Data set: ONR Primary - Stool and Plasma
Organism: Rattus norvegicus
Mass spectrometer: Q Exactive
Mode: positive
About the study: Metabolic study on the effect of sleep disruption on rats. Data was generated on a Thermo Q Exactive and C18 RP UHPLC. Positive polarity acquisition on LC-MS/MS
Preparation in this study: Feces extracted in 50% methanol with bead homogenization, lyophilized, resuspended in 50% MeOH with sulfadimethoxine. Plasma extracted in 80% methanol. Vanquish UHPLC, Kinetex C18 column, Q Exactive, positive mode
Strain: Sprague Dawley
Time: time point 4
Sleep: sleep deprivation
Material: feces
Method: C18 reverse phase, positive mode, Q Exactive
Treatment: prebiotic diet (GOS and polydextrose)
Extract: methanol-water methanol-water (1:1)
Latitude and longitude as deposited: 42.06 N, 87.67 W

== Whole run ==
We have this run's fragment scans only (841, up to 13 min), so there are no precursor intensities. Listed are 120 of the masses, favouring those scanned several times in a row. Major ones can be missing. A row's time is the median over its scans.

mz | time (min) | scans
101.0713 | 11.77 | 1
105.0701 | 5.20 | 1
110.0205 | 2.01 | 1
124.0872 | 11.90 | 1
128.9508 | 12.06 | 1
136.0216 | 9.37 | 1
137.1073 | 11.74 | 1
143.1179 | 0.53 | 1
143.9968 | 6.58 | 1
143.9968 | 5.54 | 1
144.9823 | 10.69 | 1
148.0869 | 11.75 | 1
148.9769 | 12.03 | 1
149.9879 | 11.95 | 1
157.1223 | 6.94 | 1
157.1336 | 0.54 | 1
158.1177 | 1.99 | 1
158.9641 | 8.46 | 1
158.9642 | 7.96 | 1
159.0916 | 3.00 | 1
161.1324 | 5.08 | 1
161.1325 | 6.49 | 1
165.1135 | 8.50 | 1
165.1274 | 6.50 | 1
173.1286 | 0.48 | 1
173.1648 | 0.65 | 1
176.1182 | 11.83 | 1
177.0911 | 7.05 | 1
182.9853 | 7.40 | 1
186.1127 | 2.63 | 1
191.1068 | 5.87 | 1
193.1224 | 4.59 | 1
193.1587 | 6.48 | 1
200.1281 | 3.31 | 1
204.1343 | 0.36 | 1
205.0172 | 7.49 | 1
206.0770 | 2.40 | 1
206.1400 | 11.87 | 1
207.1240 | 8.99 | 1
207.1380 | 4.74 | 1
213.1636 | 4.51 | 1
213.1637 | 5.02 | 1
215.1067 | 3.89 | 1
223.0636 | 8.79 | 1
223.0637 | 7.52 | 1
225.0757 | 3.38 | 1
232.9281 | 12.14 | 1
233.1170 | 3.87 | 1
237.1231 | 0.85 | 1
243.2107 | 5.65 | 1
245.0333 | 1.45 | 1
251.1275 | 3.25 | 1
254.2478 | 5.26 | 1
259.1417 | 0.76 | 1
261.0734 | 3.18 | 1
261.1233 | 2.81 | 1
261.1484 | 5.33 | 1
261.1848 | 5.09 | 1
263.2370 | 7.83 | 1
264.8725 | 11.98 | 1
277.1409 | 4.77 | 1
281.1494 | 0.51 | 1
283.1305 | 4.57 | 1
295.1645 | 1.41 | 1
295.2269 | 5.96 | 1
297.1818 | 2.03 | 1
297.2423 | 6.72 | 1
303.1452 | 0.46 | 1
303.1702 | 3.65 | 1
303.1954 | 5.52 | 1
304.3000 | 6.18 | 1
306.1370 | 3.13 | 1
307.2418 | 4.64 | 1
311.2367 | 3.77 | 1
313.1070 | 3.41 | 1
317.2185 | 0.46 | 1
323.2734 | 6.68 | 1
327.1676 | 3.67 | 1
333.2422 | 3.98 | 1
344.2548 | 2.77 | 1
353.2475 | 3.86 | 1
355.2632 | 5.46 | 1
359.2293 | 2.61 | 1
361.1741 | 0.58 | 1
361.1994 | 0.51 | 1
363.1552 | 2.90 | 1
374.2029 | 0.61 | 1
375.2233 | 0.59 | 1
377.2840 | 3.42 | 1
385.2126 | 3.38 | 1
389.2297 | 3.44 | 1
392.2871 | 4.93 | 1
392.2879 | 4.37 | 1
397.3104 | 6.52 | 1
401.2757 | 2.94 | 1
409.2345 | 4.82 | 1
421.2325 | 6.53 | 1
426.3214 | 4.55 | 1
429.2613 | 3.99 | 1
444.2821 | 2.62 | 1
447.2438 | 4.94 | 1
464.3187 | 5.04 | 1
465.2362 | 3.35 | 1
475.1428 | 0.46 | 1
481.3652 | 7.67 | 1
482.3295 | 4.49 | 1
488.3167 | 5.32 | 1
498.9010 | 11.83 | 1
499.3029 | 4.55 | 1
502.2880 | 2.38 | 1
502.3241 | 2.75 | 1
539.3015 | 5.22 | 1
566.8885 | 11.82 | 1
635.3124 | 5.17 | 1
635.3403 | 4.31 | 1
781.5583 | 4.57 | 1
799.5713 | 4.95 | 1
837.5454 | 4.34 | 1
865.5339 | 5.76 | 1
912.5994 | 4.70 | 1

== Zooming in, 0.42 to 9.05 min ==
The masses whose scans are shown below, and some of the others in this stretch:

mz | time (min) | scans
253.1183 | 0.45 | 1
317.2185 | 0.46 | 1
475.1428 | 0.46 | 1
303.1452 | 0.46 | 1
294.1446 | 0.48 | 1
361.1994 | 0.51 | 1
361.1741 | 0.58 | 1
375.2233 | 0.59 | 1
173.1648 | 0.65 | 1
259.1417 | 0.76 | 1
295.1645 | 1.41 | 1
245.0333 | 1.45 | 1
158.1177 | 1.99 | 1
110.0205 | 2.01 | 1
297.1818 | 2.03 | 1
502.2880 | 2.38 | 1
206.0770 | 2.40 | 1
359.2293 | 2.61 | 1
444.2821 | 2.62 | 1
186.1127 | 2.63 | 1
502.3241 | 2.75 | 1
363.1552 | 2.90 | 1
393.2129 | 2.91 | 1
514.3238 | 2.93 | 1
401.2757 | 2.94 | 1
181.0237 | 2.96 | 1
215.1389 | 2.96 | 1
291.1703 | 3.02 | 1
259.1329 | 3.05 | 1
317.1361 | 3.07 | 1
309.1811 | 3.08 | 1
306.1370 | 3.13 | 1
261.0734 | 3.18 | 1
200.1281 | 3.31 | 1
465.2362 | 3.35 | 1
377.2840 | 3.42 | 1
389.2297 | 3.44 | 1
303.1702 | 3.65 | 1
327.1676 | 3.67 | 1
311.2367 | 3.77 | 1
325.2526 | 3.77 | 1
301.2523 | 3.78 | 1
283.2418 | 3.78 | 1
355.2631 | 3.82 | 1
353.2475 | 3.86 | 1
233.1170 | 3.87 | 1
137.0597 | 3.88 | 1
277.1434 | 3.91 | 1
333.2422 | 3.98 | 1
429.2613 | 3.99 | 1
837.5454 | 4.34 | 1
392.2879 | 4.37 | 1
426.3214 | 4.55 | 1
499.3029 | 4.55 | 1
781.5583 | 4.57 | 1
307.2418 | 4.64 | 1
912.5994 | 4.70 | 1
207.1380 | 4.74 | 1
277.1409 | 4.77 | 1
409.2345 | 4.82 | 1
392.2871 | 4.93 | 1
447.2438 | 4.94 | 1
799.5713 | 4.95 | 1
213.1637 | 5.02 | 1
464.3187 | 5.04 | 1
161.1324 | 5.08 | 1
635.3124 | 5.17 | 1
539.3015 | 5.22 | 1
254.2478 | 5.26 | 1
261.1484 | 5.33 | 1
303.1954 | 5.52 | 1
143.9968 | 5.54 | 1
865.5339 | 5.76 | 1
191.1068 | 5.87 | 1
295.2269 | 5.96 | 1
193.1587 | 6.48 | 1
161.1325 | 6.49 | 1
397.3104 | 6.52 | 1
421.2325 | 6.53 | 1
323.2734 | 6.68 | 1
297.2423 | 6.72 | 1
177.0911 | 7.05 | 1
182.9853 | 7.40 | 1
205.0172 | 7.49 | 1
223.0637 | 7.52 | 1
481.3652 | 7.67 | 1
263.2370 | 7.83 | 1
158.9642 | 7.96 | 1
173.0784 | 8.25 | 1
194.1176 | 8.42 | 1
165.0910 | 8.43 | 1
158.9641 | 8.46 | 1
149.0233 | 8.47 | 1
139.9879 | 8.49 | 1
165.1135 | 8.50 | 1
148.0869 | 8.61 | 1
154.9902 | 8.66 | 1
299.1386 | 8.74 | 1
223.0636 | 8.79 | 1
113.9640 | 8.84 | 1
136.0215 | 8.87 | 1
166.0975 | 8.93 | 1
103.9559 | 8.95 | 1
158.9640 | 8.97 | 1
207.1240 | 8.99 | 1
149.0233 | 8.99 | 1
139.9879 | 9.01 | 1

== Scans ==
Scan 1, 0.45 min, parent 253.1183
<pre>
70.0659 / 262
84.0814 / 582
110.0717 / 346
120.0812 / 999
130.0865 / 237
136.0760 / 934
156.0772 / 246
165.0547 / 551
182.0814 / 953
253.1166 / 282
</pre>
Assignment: C12H17N2O4+; most likely C12H16N2O4 as [M+H]+. No structure assigned. Confidence 0.89.
Fragment ions: 70.0659: C4H8N+ | 84.0814: C5H10N+ | 120.0812: C8H10N+ | 130.0865: C6H12NO2+ | 136.0760: C8H10NO+ | 165.0547: C9H9O3+ loss of C3H8N2O | 182.0814: C9H12NO3+ loss of C3H5NO | 253.1166: C12H17N2O4+ (precursor)

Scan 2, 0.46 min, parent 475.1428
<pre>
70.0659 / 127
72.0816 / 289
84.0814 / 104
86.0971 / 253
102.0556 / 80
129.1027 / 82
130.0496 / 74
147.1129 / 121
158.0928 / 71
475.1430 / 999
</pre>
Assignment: Fragments with one fitting formula: 158.0928 C6H12N3O2+, 147.1129 C6H15N2O2+, 130.0496 C5H8NO3+, 129.1027 C6H13N2O+, 102.0556 C4H8NO2+, 86.0971 C5H12N+, 84.0814 C5H10N+. Commonly read as 86.0971 (leucine or isoleucine immonium), 84.0814 (lysine or pipecolate immonium), though other structures fit.

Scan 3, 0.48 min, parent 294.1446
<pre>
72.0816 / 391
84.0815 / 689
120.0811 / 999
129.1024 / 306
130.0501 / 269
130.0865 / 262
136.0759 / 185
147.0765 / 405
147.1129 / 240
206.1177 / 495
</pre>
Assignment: Likely Phe-Gln, NC(=O)CCC(NC(=O)C(N)Cc1ccccc1)C(=O)O or a close isomer (C14H19N3O4, [M+H]+). Confidence 0.77. Class: Carboxylic acids and derivatives.
Fragment ions: 72.0816: C4H10N+ | 84.0815: C5H10N+ | 120.0811: C8H10N+ | 129.1024: C6H13N2O+ | 130.0501: C5H8NO3+ | 130.0865: C6H12NO2+ | 136.0759: C8H10NO+ | 147.0765: C5H11N2O3+ | 147.1129: C6H15N2O2+ | 206.1177: C12H16NO2+ loss of C2H4N2O2
Structure candidates for C14H19N3O4 [M+H]+, most likely first: Phe-Gln, NC(=O)CCC(NC(=O)C(N)Cc1ccccc1)C(=O)O 0.39 | other 0.61

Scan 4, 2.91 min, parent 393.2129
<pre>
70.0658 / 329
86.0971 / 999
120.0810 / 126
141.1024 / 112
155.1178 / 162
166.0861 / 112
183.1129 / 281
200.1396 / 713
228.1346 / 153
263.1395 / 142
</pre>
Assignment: C19H29N4O5+; most likely C19H28N4O5 as [M+H]+. No structure assigned. A better scan would help confirm this. Confidence 0.92.
Fragment ions: 70.0658: C4H8N+ | 86.0971: C5H12N+ | 120.0810: C8H10N+ | 141.1024: C7H13N2O+ | 155.1178: C8H15N2O+ | 166.0861: C9H12NO2+ | 183.1129: C9H15N2O2+ | 200.1396: C9H18N3O2+ | 228.1346: C10H18N3O3+ | 263.1395: C14H19N2O3+

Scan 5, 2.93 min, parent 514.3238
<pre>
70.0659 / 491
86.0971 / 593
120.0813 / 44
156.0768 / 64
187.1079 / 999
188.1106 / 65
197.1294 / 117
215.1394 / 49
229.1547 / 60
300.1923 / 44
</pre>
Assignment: Tentative composition C24H44N5O7+. Confidence 0.67.
Fragment ions: 70.0659: C4H8N+ | 86.0971: C5H12N+ | 120.0813: C8H10N+ | 156.0768: C6H10N3O2+ | 187.1079: C8H15N2O3+ | 197.1294: C10H17N2O2+ | 215.1394: C10H19N2O3+ | 229.1547: C11H21N2O3+ | 300.1923: C14H26N3O4+

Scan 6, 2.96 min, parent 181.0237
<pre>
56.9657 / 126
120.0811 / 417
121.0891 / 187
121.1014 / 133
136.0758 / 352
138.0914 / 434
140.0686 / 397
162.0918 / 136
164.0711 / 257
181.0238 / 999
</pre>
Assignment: Unassigned.

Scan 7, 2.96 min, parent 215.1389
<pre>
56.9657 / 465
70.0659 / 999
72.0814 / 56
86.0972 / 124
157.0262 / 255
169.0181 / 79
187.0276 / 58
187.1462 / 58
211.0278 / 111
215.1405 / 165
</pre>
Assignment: C10H19N2O3+; most likely C10H18N2O3 as [M+H]+. No structure assigned. A better scan would help confirm this. Confidence 0.81.
Fragment ions: 70.0659: C4H8N+ | 72.0814: C4H10N+ | 86.0972: C5H12N+ | 215.1405: C10H19N2O3+ (precursor)
Structure candidates for C10H18N2O3 [M+H]+, most likely first: CC(C)CC1NC(=O)C(C(C)O)NC1=O 0.11 | 3-butan-2-yl-6-(1-hydroxyethyl)piperazine-2,5-dione, CCC(C)C1NC(=O)C(C(C)O)NC1=O (in silico) 0.05 | other 0.84

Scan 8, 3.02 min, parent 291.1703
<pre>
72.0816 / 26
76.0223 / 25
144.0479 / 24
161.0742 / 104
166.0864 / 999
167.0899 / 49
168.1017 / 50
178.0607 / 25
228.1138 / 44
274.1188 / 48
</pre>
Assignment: Tentative composition C16H23N2O3+. Confidence 0.64. Class: Benzene and substituted derivatives.
Fragment ions: 166.0864: C9H12NO2+ | 168.1017: C9H14NO2+
Structure candidates for C16H22N2O3 [M+H]+, most likely first: 3-[N-(cyclohexylcarbamoyl)anilino]propanoic acid, O=C(O)CCN(C(=O)NC1CCCCC1)c1ccccc1 0.07 | 3-[N-(cyclopentylmethylcarbamoyl)anilino]propanoic acid, O=C(O)CCN(C(=O)NCC1CCCC1)c1ccccc1 0.04 | other 0.89

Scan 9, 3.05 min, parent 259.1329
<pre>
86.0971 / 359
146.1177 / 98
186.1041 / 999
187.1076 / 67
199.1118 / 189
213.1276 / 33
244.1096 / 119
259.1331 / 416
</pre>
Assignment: Losses from the precursor: C2H4O2 to 199.1118. Fragments with one fitting formula: 86.0971 C5H12N+. Commonly read as 86.0971 (leucine or isoleucine immonium), though other structures fit.

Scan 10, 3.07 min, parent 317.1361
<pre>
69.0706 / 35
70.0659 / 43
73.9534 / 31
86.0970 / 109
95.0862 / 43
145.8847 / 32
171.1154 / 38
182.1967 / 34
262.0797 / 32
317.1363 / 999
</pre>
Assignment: Fragments with one fitting formula: 95.0862 C7H11+, 86.0970 C5H12N+, 70.0659 C4H8N+, 69.0706 C5H9+. Commonly read as 86.0970 (leucine or isoleucine immonium), 70.0659 (proline immonium), though other structures fit.

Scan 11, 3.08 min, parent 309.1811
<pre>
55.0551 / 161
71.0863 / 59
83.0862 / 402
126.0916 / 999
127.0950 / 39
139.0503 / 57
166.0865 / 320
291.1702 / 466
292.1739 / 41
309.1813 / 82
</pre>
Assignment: Tentative composition C16H25N2O4+. This spectrum alone may not be enough to confirm it. Confidence 0.71.
Fragment ions: 55.0551: C4H7+ | 71.0863: C5H11+ | 83.0862: C6H11+ | 126.0916: C7H12NO+ | 139.0503: C6H7N2O2+ | 166.0865: C9H12NO2+ | 291.1702: C16H23N2O3+ loss of H2O | 309.1813: C16H25N2O4+ (precursor)

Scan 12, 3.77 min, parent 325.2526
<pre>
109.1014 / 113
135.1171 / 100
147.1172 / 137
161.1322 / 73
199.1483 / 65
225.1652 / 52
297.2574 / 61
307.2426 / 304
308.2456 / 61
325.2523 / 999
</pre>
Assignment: The ion is C23H33O+. Confidence 0.91.
Fragment ions: 109.1014: C8H13+ | 135.1171: C10H15+ | 147.1172: C11H15+ | 161.1322: C12H17+ | 199.1483: C15H19+ | 225.1652: C17H21+ | 297.2574: C22H33+ loss of CO | 307.2426: C23H31+ loss of H2O | 325.2523: C23H33O+ (precursor)

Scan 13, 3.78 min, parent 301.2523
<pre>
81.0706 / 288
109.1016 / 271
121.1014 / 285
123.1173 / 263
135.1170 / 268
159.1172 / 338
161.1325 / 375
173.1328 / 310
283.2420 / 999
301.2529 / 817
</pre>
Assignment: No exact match. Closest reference: Androsterone, CC12CCC3C(CCC4CC(O)CCC43C)C1CCC2=O ([M+H-H2O]+ 273.2213), shifted by +28.0313 (+C2H4). That gives C21H33O+. The link is tentative.
Fragment ions: 81.0706: C6H9+ | 109.1016: C8H13+ | 121.1014: C9H13+ | 123.1173: C9H15+ | 135.1170: C10H15+ | 159.1172: C12H15+ | 161.1325: C12H17+ | 173.1328: C13H17+ | 283.2420: C21H31+ loss of H2O | 301.2529: C21H33O+ (precursor)

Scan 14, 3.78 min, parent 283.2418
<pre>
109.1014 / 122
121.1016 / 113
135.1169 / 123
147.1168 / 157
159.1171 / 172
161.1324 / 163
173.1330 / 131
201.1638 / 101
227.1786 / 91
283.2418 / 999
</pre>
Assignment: The ion is C21H31+. Confidence 0.95.
Fragment ions: 109.1014: C8H13+ | 121.1016: C9H13+ | 135.1169: C10H15+ | 147.1168: C11H15+ | 159.1171: C12H15+ | 161.1324: C12H17+ | 173.1330: C13H17+ | 201.1638: C15H21+ loss of C6H10 | 283.2418: C21H31+ (precursor)
Structure candidates for C21H34O2 [M+H-2H2O]+, most likely first: C=CC1CCC2C3C(O)CC4CC(O)CCC4(C)C3CCC12C 0.08 | C=CC1CCC2C3CCC4CC(O)CCC4(C)C3CC(O)C12C 0.08 | other 0.84

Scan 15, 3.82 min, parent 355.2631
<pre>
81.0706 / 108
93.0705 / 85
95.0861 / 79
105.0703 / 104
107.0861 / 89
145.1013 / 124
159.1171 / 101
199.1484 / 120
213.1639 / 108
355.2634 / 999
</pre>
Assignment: The ion is C24H35O2+. Confidence 1.00. Class: Steroids and steroid derivatives.
Fragment ions: 81.0706: C6H9+ | 93.0705: C7H9+ | 95.0861: C7H11+ | 105.0703: C8H9+ | 107.0861: C8H11+ | 145.1013: C11H13+ | 159.1171: C12H15+ | 199.1484: C15H19+ | 213.1639: C16H21+ | 355.2634: C24H35O2+ (precursor)

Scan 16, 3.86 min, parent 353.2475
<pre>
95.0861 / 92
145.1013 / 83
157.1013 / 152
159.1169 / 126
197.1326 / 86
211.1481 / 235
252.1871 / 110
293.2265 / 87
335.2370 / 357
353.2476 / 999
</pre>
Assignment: The ion is C24H33O2+. Confidence 0.99. Class: Steroids and steroid derivatives.
Fragment ions: 95.0861: C7H11+ | 145.1013: C11H13+ | 157.1013: C12H13+ | 159.1169: C12H15+ | 197.1326: C15H17+ | 211.1481: C16H19+ | 252.1871: C19H24+• | 293.2265: C22H29+ loss of C2H4O2 | 335.2370: C24H31O+ loss of H2O | 353.2476: C24H33O2+ (precursor)

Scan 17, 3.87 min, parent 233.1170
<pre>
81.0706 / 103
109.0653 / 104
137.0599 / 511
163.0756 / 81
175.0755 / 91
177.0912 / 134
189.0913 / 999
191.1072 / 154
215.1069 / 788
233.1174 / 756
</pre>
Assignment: The ion is C14H17O3+. Confidence 1.00.
Fragment ions: 81.0706: C6H9+ | 109.0653: C7H9O+ | 137.0599: C8H9O2+ loss of C6H8O | 163.0756: C10H11O2+ loss of C4H6O | 175.0755: C11H11O2+ loss of C3H6O | 177.0912: C11H13O2+ loss of C3H4O | 189.0913: C12H13O2+ loss of C2H4O | 191.1072: C12H15O2+ loss of C2H2O | 215.1069: C14H15O2+ loss of H2O | 233.1174: C14H17O3+ (precursor)

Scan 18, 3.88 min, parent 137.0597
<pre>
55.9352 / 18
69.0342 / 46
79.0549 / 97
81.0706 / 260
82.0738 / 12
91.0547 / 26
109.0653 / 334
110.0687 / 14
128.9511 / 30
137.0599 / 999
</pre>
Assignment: The ion is C8H9O2+. Confidence 1.00.
Fragment ions: 69.0342: C4H5O+ loss of C4H4O | 79.0549: C6H7+ loss of C2H2O2 | 81.0706: C6H9+ loss of C2O2 | 91.0547: C7H7+ loss of CH2O2 | 109.0653: C7H9O+ loss of CO | 137.0599: C8H9O2+ (precursor)

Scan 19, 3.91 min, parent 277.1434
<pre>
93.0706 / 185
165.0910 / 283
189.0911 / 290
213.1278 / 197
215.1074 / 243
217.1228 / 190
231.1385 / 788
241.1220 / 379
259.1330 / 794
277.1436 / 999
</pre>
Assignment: C16H21O4+; most likely C16H20O4 as [M+H]+. No structure assigned. Confidence 0.83.
Fragment ions: 93.0706: C7H9+ | 165.0910: C10H13O2+ | 189.0911: C12H13O2+ loss of C4H8O2 | 213.1278: C15H17O+ loss of CH2O2 + H2O | 215.1074: C14H15O2+ loss of C2H6O2 | 217.1228: C14H17O2+ loss of C2H4O2 | 231.1385: C15H19O2+ loss of CH2O2 | 241.1220: C16H17O2+ loss of 2 H2O | 259.1330: C16H19O3+ loss of H2O | 277.1436: C16H21O4+ (precursor)
Structure candidates, most likely first: CC1=C(C)C(=O)C(CCC2(C)CCC(=O)O2)=C(C)C1=O as [M+H]+ 0.21 | CC(=CCC1=C(C)C(=O)C(C)=C(C)C1=O)CCC(=O)O as [M+H]+ 0.16 | Tocopheronic acid, CC1=C(C)C(=O)C(CCC(C)(O)CCC(=O)O)=C(C)C1=O as [M+H-H2O]+ 0.07 | other 0.56

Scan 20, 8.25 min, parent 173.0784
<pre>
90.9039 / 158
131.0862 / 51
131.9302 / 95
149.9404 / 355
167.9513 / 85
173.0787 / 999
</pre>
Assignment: Reads as inorganic or metal-containing ion. A better scan would help confirm this. Confidence 0.78.

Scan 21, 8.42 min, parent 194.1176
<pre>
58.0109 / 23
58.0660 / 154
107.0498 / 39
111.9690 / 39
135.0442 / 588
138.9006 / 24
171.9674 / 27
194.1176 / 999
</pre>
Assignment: [M]+ of C11H16NO2; best candidate, uncertain: (4-carboxyphenyl)methyl-trimethylazanium, C[N+](C)(C)Cc1ccc(C(=O)O)cc1. Confidence 0.58.
Fragment ions: 58.0660: C3H8N+ | 107.0498: C7H7O+ loss of C4H9NO | 135.0442: C8H7O2+ loss of C3H9N | 194.1176: C11H16NO2+ (precursor)
Structure candidates for C11H16NO2 [M]+, most likely first: (4-carboxyphenyl)methyl-trimethylazanium, C[N+](C)(C)Cc1ccc(C(=O)O)cc1 0.58 | (3-carboxyphenyl)methyl-trimethylazanium, C[N+](C)(C)Cc1cccc(C(=O)O)c1 0.06 | other 0.36

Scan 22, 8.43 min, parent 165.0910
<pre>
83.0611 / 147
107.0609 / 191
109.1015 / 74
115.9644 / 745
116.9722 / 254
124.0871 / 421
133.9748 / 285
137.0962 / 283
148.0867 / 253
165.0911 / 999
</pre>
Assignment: Tentative composition C10H13O2+.

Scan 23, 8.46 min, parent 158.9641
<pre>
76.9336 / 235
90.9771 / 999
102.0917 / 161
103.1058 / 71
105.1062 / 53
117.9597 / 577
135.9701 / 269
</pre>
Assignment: Reads as salt cluster ion. Confidence 0.80.

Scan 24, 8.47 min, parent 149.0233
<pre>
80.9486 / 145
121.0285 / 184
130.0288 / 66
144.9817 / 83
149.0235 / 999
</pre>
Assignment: The ion is C8H5O3+.

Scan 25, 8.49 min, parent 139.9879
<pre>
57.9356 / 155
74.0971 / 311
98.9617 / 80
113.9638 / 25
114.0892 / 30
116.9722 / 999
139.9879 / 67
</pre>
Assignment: Reads as inorganic or metal-containing ion. Confidence 0.80.

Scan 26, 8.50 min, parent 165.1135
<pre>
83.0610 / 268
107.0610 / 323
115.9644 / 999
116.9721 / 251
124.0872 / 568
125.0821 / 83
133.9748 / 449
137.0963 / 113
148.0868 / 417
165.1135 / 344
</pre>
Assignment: Tentative composition C8H13N4+.

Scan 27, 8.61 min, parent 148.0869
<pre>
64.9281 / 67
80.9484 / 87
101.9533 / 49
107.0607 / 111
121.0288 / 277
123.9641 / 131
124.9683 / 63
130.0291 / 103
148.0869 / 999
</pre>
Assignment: Tentative composition C8H10N3+.

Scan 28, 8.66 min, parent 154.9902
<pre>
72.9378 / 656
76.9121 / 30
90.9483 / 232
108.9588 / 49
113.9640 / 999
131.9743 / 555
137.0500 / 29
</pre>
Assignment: Reads as inorganic or metal-containing ion. Confidence 0.80.

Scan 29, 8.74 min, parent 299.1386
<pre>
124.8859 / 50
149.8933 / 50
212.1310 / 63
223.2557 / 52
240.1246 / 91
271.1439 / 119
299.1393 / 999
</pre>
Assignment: Tentative composition C17H19N2O3+. A better scan would help confirm this.

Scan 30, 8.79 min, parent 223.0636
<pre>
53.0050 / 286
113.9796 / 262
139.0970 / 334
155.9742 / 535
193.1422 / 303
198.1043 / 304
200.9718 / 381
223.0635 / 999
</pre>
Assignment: Reads as inorganic or metal-containing ion. A better scan would help confirm this. Confidence 0.78.

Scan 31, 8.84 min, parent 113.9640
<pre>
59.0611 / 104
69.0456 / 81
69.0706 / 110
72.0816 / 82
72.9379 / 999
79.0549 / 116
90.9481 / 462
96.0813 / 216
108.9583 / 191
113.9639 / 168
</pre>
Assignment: Probably not a sample metabolite as such: iron adduct ion, FeC2H4NO+. Confidence 0.97.

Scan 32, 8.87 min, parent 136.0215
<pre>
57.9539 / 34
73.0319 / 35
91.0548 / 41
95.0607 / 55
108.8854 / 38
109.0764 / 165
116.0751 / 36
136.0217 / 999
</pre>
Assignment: No annotation.

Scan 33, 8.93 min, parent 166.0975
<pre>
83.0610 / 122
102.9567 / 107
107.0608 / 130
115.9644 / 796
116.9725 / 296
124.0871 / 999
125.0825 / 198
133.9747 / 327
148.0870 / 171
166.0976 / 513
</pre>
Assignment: The ion is C8H12N3O+. A better scan would help confirm this.

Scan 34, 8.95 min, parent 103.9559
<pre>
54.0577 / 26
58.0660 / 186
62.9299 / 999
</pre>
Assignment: Reads as inorganic or metal-containing ion. A better scan would help confirm this. Confidence 0.78.

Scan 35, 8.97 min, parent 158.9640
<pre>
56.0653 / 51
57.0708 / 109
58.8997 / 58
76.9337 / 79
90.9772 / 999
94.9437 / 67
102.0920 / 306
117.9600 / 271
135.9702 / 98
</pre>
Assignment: Reads as salt cluster ion. A better scan would help confirm this. Confidence 0.78.

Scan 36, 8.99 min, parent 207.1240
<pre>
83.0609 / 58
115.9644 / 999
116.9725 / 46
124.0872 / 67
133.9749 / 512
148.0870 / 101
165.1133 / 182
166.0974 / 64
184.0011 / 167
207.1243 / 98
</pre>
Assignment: The ion is C10H15N4O+. This ion alone may not settle the call. Some main peaks are unassigned, so the spectrum may be mixed.

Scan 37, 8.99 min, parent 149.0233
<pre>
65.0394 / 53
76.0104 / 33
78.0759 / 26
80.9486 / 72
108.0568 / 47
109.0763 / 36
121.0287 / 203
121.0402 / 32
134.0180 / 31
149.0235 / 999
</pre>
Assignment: The ion is C8H5O3+.

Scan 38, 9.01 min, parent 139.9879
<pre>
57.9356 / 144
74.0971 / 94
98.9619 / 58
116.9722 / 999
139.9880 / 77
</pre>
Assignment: Reads as inorganic or metal-containing ion. Confidence 0.80.

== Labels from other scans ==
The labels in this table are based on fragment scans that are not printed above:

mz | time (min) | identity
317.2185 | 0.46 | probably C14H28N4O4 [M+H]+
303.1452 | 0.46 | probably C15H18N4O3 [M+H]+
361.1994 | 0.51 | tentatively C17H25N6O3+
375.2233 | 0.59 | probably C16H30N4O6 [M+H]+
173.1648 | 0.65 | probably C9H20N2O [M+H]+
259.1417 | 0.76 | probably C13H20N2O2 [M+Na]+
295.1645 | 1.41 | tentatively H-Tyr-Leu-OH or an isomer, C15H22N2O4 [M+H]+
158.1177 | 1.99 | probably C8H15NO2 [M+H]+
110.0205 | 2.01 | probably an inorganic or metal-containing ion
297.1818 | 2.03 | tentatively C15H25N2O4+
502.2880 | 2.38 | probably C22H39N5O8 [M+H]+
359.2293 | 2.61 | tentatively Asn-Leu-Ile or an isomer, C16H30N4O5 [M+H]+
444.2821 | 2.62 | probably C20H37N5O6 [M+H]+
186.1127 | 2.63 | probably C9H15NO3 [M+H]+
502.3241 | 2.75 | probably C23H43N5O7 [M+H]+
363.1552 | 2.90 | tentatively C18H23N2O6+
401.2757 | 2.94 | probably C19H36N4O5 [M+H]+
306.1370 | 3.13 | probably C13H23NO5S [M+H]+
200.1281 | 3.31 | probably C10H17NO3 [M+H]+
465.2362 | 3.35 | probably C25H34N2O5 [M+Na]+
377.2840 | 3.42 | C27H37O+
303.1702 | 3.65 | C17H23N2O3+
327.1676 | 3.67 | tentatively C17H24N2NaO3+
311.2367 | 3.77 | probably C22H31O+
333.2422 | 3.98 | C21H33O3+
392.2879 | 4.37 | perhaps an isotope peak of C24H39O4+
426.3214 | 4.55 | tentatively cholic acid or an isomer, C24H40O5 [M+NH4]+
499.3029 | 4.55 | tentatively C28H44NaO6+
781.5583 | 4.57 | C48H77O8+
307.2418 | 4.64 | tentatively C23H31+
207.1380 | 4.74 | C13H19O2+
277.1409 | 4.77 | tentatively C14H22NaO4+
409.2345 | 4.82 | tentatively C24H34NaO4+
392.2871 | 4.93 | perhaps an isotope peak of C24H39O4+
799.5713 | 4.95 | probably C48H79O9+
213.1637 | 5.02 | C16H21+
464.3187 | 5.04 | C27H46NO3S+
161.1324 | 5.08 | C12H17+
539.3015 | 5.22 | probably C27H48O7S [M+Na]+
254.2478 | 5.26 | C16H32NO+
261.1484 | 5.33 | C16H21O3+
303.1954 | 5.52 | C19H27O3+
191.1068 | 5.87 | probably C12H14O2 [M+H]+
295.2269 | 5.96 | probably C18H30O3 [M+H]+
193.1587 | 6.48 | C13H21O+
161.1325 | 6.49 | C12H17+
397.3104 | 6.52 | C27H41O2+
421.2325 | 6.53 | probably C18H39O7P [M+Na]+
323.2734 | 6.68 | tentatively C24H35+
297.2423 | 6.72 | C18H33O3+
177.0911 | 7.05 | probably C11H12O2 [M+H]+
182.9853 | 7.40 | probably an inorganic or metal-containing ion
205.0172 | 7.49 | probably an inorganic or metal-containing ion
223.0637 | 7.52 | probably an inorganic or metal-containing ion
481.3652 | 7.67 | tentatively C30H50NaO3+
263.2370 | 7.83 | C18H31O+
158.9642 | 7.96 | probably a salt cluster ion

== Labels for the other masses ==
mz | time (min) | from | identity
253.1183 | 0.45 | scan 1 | probably C12H16N2O4 [M+H]+
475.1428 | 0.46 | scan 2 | unassigned
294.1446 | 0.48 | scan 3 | likely Phe-Gln or an isomer, C14H19N3O4 [M+H]+
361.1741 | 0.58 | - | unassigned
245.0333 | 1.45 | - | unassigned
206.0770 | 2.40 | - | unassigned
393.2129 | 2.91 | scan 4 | probably C19H28N4O5 [M+H]+
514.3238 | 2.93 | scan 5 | tentatively C24H44N5O7+
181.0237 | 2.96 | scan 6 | unassigned
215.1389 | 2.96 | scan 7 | probably C10H18N2O3 [M+H]+
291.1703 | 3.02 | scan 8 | tentatively C16H23N2O3+
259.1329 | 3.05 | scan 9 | unassigned
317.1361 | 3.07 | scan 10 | unassigned
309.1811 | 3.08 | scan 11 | tentatively C16H25N2O4+
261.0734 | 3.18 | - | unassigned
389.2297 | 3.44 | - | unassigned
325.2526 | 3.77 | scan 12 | C23H33O+
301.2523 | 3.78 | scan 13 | C21H33O+
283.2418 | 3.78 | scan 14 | C21H31+
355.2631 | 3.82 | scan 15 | C24H35O2+
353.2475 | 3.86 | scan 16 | C24H33O2+
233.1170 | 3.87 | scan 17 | C14H17O3+
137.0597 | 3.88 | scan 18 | C8H9O2+
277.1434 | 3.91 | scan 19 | probably C16H20O4 [M+H]+
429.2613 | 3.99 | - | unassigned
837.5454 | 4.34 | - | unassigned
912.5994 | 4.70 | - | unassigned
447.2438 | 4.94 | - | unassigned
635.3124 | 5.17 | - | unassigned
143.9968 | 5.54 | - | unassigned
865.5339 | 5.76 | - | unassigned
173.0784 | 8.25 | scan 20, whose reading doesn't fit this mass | unassigned
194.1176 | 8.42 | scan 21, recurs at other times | tentatively (4-carboxyphenyl)methyl-trimethylazanium, C11H16NO2 [M]+, usually a lab contaminant (perhaps background, or a peak's tail)
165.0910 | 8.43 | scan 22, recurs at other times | tentatively C10H13O2+ (perhaps background, or a peak's tail)
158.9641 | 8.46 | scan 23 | probably a salt cluster ion
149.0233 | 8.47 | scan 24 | probably C8H5O3+
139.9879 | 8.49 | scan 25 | probably an inorganic or metal-containing ion
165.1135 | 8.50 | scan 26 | tentatively C8H13N4+
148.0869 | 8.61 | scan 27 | tentatively C8H10N3+
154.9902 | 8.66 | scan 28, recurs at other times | probably an inorganic or metal-containing ion (perhaps background, or a peak's tail)
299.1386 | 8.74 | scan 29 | tentatively C17H19N2O3+
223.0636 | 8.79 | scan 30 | probably an inorganic or metal-containing ion
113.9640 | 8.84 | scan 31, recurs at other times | probably an iron adduct ion (perhaps background, or a peak's tail)
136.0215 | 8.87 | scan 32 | unassigned
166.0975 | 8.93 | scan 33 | probably C8H12N3O+
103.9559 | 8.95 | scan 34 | probably an inorganic or metal-containing ion
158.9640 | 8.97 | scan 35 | probably a salt cluster ion
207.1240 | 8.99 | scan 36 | probably C10H15N4O+ (the spectrum may be mixed)
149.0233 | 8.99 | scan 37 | probably C8H5O3+
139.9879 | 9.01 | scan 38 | probably an inorganic or metal-containing ion